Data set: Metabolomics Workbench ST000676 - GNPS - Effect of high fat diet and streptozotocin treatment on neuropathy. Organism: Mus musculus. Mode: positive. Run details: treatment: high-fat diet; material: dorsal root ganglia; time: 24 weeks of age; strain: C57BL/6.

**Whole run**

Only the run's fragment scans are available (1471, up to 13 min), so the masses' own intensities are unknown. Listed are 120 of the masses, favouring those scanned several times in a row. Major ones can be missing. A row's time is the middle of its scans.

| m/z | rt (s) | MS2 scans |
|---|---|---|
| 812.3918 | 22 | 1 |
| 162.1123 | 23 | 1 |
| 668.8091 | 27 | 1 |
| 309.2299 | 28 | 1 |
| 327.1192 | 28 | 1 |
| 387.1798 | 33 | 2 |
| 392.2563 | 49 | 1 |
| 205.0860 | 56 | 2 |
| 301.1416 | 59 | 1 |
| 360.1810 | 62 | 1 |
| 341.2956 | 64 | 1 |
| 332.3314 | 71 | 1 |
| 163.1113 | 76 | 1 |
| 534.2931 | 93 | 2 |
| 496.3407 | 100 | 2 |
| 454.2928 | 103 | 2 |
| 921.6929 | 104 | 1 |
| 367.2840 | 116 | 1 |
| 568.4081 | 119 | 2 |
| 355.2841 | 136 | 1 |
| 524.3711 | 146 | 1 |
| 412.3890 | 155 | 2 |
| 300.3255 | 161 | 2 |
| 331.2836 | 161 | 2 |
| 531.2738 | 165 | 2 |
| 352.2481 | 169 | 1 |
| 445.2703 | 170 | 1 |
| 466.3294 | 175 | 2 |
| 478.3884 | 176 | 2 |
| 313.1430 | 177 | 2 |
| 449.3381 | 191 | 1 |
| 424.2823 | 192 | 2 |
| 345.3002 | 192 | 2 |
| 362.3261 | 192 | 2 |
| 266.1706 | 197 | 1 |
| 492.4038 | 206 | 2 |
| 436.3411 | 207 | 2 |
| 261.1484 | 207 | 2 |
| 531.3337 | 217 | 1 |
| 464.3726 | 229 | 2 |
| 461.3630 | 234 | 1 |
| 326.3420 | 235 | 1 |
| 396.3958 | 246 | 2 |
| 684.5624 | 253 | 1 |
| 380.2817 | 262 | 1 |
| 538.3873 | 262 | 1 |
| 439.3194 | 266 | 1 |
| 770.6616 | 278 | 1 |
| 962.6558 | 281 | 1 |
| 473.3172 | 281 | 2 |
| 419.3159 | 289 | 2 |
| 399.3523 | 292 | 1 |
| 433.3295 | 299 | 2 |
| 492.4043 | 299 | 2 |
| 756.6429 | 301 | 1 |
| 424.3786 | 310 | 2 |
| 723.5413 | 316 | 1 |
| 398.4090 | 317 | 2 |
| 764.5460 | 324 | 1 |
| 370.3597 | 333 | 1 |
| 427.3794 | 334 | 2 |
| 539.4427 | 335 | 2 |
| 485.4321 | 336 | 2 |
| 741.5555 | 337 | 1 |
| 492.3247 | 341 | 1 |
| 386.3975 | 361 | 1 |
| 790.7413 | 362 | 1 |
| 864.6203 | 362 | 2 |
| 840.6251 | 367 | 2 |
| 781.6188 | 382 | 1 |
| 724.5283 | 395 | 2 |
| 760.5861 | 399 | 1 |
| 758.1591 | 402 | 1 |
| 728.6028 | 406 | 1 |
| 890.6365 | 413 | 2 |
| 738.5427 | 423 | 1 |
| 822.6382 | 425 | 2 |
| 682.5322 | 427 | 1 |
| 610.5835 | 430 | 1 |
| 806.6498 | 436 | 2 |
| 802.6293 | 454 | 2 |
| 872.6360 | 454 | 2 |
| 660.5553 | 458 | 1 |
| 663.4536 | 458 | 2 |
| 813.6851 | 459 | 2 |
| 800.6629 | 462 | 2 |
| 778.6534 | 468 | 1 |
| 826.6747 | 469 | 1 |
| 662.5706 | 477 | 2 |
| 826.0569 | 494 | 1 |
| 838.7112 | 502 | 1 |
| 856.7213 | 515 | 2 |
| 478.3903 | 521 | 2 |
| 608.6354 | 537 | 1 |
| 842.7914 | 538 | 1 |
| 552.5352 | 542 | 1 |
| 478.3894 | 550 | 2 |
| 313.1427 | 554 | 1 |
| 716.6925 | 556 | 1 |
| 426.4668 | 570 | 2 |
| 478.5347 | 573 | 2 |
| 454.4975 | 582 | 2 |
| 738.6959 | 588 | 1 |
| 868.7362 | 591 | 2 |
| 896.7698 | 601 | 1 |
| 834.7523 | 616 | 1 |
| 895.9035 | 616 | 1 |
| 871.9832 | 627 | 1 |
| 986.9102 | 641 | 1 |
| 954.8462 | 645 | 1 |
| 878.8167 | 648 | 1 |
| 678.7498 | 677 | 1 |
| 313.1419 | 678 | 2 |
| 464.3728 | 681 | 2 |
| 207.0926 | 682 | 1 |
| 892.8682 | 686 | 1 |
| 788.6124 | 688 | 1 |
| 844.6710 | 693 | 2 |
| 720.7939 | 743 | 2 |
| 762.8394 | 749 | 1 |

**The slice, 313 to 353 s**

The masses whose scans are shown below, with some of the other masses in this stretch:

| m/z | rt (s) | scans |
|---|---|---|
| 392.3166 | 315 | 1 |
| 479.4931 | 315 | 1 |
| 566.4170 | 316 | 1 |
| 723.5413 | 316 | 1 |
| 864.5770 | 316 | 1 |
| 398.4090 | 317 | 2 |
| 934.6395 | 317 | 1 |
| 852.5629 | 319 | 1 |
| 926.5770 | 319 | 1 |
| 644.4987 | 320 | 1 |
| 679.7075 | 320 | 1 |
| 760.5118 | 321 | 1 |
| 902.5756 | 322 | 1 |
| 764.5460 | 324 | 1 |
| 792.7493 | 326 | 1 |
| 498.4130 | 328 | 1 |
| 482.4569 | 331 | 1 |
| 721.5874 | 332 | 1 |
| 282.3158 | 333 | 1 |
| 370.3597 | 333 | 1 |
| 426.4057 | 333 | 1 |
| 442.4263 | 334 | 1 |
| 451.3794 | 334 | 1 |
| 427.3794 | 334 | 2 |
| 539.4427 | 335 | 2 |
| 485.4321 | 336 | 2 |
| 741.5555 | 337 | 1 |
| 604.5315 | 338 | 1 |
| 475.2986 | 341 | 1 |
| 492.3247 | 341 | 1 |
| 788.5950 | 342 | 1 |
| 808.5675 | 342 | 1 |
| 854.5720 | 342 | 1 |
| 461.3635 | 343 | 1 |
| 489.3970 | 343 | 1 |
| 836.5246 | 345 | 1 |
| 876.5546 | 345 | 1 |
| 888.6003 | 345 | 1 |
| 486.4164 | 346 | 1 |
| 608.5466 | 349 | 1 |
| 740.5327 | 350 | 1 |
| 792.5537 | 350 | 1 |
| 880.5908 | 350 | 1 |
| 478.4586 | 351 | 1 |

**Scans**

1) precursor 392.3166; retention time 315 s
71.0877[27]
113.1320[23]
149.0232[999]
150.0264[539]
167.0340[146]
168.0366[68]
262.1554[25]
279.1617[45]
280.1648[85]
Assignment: Ion formula probably C24H42NO3+. The call may need more than this one scan. Estimated probability 0.71.
Peaks: m/z 149.0232 C8H5O3+

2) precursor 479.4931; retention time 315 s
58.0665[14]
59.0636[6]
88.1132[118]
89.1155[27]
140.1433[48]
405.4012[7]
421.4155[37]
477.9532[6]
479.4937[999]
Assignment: Ion formula probably C31H63N2O+. Estimated probability 0.62.
Peaks: m/z 88.1132 C5H14N+; m/z 140.1433 C9H18N+; m/z 421.4155 C27H53N2O+ loss of C4H10; m/z 479.4937 C31H63N2O+ (precursor)

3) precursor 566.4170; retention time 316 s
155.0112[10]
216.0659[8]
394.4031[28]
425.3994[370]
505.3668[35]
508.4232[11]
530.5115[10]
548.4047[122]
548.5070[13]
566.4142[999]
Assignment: [M+H]+ of LPE 24:0, C29H60NO7P (rule-based lipid annotation).
Peaks: m/z 394.4031 C26H52NO+; m/z 425.3994 C27H53O3+; m/z 505.3668 C27H54O6P+ loss of C2H7NO; m/z 548.4047 C29H59NO6P+ loss of H2O; m/z 566.4142 C29H61NO7P+ (precursor)

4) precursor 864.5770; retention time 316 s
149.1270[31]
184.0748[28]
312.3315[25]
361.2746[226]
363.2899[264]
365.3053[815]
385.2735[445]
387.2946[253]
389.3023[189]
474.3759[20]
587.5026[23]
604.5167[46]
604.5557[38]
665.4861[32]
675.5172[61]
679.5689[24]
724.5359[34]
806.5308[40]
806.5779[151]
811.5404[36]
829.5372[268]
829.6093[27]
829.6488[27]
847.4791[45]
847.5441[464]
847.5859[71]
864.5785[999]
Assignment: The ion is C48H83NO10P+. Estimated probability 0.91.
Peaks: m/z 361.2746 C23H37O3+; m/z 363.2899 C23H39O3+; m/z 365.3053 C23H41O3+; m/z 387.2946 C28H37N+•; m/z 389.3023 C25H41O3+; m/z 604.5167 C34H70NO7+; m/z 675.5172 C41H71O7+; m/z 806.5308 C45H77NO9P+ loss of C3H6O; m/z 829.5372 C48H78O9P+ loss of H2O + NH3; m/z 847.5441 C48H80O10P+ loss of NH3; m/z 864.5785 C48H83NO10P+ (precursor)

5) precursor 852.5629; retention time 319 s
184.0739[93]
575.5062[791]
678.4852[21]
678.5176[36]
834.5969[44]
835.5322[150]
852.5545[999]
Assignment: The ion is C43H83NO13P+. Estimated probability 0.97.
Peaks: m/z 184.0739 C5H15NO4P+; m/z 835.5322 C43H80O13P+ loss of NH3; m/z 852.5545 C43H83NO13P+ (precursor)

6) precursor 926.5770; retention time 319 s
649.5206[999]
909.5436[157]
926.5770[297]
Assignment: Level 3: PI 40:7 | C49H81O13P | [M+NH4]+. Only the total of carbons and double bonds is known.
Peaks: m/z 909.5436 C49H82O13P+ loss of NH3; m/z 926.5770 C49H85NO13P+ (precursor)

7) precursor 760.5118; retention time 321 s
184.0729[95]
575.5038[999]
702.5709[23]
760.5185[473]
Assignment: Level 3: PS 34:2 | C40H74NO10P | [M+H]+.
Peaks: m/z 575.5038 C37H67O4+; m/z 760.5185 C40H75NO10P+ (precursor)

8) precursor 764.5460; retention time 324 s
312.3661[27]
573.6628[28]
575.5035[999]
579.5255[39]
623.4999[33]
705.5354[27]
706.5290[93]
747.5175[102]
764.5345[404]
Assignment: Level 3: PG 34:2 | C40H75O10P | [M+NH4]+.
Peaks: m/z 575.5035 C37H67O4+; m/z 747.5175 C40H76O10P+ loss of NH3; m/z 764.5345 C40H79NO10P+ (precursor)

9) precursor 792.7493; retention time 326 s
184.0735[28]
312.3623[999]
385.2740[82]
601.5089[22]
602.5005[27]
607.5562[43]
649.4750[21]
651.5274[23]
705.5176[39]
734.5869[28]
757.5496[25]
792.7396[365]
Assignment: Ion formula probably C50H98NO5+. This scan alone may not settle the call. Estimated probability 0.66.
Peaks: m/z 312.3623 C21H46N+; m/z 792.7396 C50H98NO5+ (precursor)

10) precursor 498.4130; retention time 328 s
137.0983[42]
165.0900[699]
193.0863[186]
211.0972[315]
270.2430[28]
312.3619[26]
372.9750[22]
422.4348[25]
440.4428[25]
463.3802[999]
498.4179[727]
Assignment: C29H56NO5+; most likely C29H52O5 as [M+NH4]+. No structure assigned. Estimated probability 0.98.
Peaks: m/z 165.0900 C10H13O2+; m/z 193.0863 C11H13O3+; m/z 211.0972 C11H15O4+; m/z 463.3802 C29H51O4+ loss of H2O + NH3; m/z 498.4179 C29H56NO5+ (precursor)

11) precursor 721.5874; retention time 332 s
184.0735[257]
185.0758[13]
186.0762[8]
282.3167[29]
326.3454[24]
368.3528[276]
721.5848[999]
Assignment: Candidate ion formulas, none certain: C39H82N2O7P+ 0.18. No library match.

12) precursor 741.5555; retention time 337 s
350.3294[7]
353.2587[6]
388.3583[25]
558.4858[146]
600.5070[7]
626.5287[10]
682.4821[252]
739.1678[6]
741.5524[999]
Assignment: C39H79N2NaO7P+; most likely C39H79N2O7P as [M+Na]+. No structure assigned. Estimated probability 0.87. Likely class: Sphingolipids.
Peaks: m/z 388.3583 C26H46NO+; m/z 682.4821 C36H70NNaO7P+ loss of C3H9N; m/z 741.5524 C39H79N2NaO7P+ (precursor)

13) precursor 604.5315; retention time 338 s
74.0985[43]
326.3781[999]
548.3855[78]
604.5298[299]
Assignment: Candidate ion formulas, none certain: C38H70NO4+ 0.21. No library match.

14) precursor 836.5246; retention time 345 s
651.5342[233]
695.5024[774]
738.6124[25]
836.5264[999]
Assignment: Ion formula probably C49H75NO8P+. Estimated probability 0.58.
Peaks: m/z 651.5342 C43H71O4+; m/z 695.5024 C47H67O4+; m/z 836.5264 C49H75NO8P+ (precursor)

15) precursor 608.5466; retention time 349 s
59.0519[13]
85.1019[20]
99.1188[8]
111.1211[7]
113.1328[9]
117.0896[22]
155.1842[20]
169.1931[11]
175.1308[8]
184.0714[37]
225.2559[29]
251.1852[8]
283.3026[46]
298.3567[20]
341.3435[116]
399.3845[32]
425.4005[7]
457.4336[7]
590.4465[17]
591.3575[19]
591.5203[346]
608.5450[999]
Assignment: Neutral losses: NH3 to 591.5203. Low-mass fragments fit 85.1019 C6H13+. Formula: undetermined. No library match.

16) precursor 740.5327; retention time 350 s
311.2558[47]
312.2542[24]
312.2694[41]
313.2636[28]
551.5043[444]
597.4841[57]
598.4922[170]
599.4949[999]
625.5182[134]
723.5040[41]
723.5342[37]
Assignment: Formula: undetermined. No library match.

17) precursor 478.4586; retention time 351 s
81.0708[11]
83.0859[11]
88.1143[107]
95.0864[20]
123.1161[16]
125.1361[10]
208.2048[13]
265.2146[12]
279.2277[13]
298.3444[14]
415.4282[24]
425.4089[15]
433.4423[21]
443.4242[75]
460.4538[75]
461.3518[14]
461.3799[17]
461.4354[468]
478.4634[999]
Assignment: Neutral losses: H2O + NH3 to 443.4242. Candidate ion formulas, none certain: C31H60NO2+ 0.69. Under C31H60NO2+: assigned ions: 461.4354 C31H57O2+, 460.4538 C31H58NO+, 443.4242 C31H55O+, 433.4423 C30H57O+, 415.4282 C30H55+, 95.0864 C7H11+. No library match.

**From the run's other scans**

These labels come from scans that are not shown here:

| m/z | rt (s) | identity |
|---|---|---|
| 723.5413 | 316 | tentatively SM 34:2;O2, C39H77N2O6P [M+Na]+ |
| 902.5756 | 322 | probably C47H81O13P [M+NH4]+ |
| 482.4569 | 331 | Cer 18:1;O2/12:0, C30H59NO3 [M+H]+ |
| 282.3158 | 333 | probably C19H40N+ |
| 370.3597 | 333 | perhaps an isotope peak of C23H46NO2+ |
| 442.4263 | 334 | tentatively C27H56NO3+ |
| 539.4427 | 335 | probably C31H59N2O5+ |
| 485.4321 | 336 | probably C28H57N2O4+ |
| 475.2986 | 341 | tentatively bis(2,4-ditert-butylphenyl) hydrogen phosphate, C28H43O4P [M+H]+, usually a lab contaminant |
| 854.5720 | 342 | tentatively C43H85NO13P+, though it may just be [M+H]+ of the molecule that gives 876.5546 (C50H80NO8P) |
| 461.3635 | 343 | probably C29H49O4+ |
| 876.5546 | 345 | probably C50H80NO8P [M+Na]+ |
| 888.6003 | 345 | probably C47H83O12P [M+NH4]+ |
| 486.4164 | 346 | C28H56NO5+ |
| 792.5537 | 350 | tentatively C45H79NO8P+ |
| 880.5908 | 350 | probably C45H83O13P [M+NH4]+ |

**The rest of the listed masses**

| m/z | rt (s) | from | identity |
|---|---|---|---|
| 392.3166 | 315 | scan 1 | tentatively C24H42NO3+ |
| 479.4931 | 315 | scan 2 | tentatively C31H63N2O+ |
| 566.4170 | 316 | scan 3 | LPE 24:0, C29H60NO7P [M+H]+ |
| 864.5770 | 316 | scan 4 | C48H83NO10P+ |
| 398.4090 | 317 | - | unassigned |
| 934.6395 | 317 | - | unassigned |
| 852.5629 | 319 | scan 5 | C43H83NO13P+ |
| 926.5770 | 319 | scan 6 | PI 40:7, C49H81O13P [M+NH4]+ |
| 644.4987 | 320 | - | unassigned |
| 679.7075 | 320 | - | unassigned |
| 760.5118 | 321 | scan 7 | PS 34:2, C40H74NO10P [M+H]+ |
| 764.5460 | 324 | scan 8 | PG 34:2 or its isomer BMP, C40H75O10P [M+NH4]+ |
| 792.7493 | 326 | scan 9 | tentatively C50H98NO5+ |
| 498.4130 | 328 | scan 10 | probably C29H52O5 [M+NH4]+ |
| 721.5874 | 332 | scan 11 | unassigned |
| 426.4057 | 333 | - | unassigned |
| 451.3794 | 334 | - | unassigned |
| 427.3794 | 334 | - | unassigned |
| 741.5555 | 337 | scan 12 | probably C39H79N2O7P [M+Na]+ |
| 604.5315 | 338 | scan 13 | unassigned |
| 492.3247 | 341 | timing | probably [M+NH4]+ of the molecule that gives 475.2986 (C28H43O4P), usually a lab contaminant |
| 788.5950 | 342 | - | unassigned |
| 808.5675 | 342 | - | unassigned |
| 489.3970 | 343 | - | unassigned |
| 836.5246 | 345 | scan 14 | tentatively C49H75NO8P+ |
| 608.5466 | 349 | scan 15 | unassigned |
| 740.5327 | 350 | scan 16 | unassigned |
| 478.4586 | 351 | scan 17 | unassigned |

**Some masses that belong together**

- At 341 s, 2 masses probably come from one molecule, tentatively bis(2,4-ditert-butylphenyl) hydrogen phosphate (C28H43O4P), usually a lab contaminant: 475.2986 [M+H]+ and 492.3247 [M+NH4]+.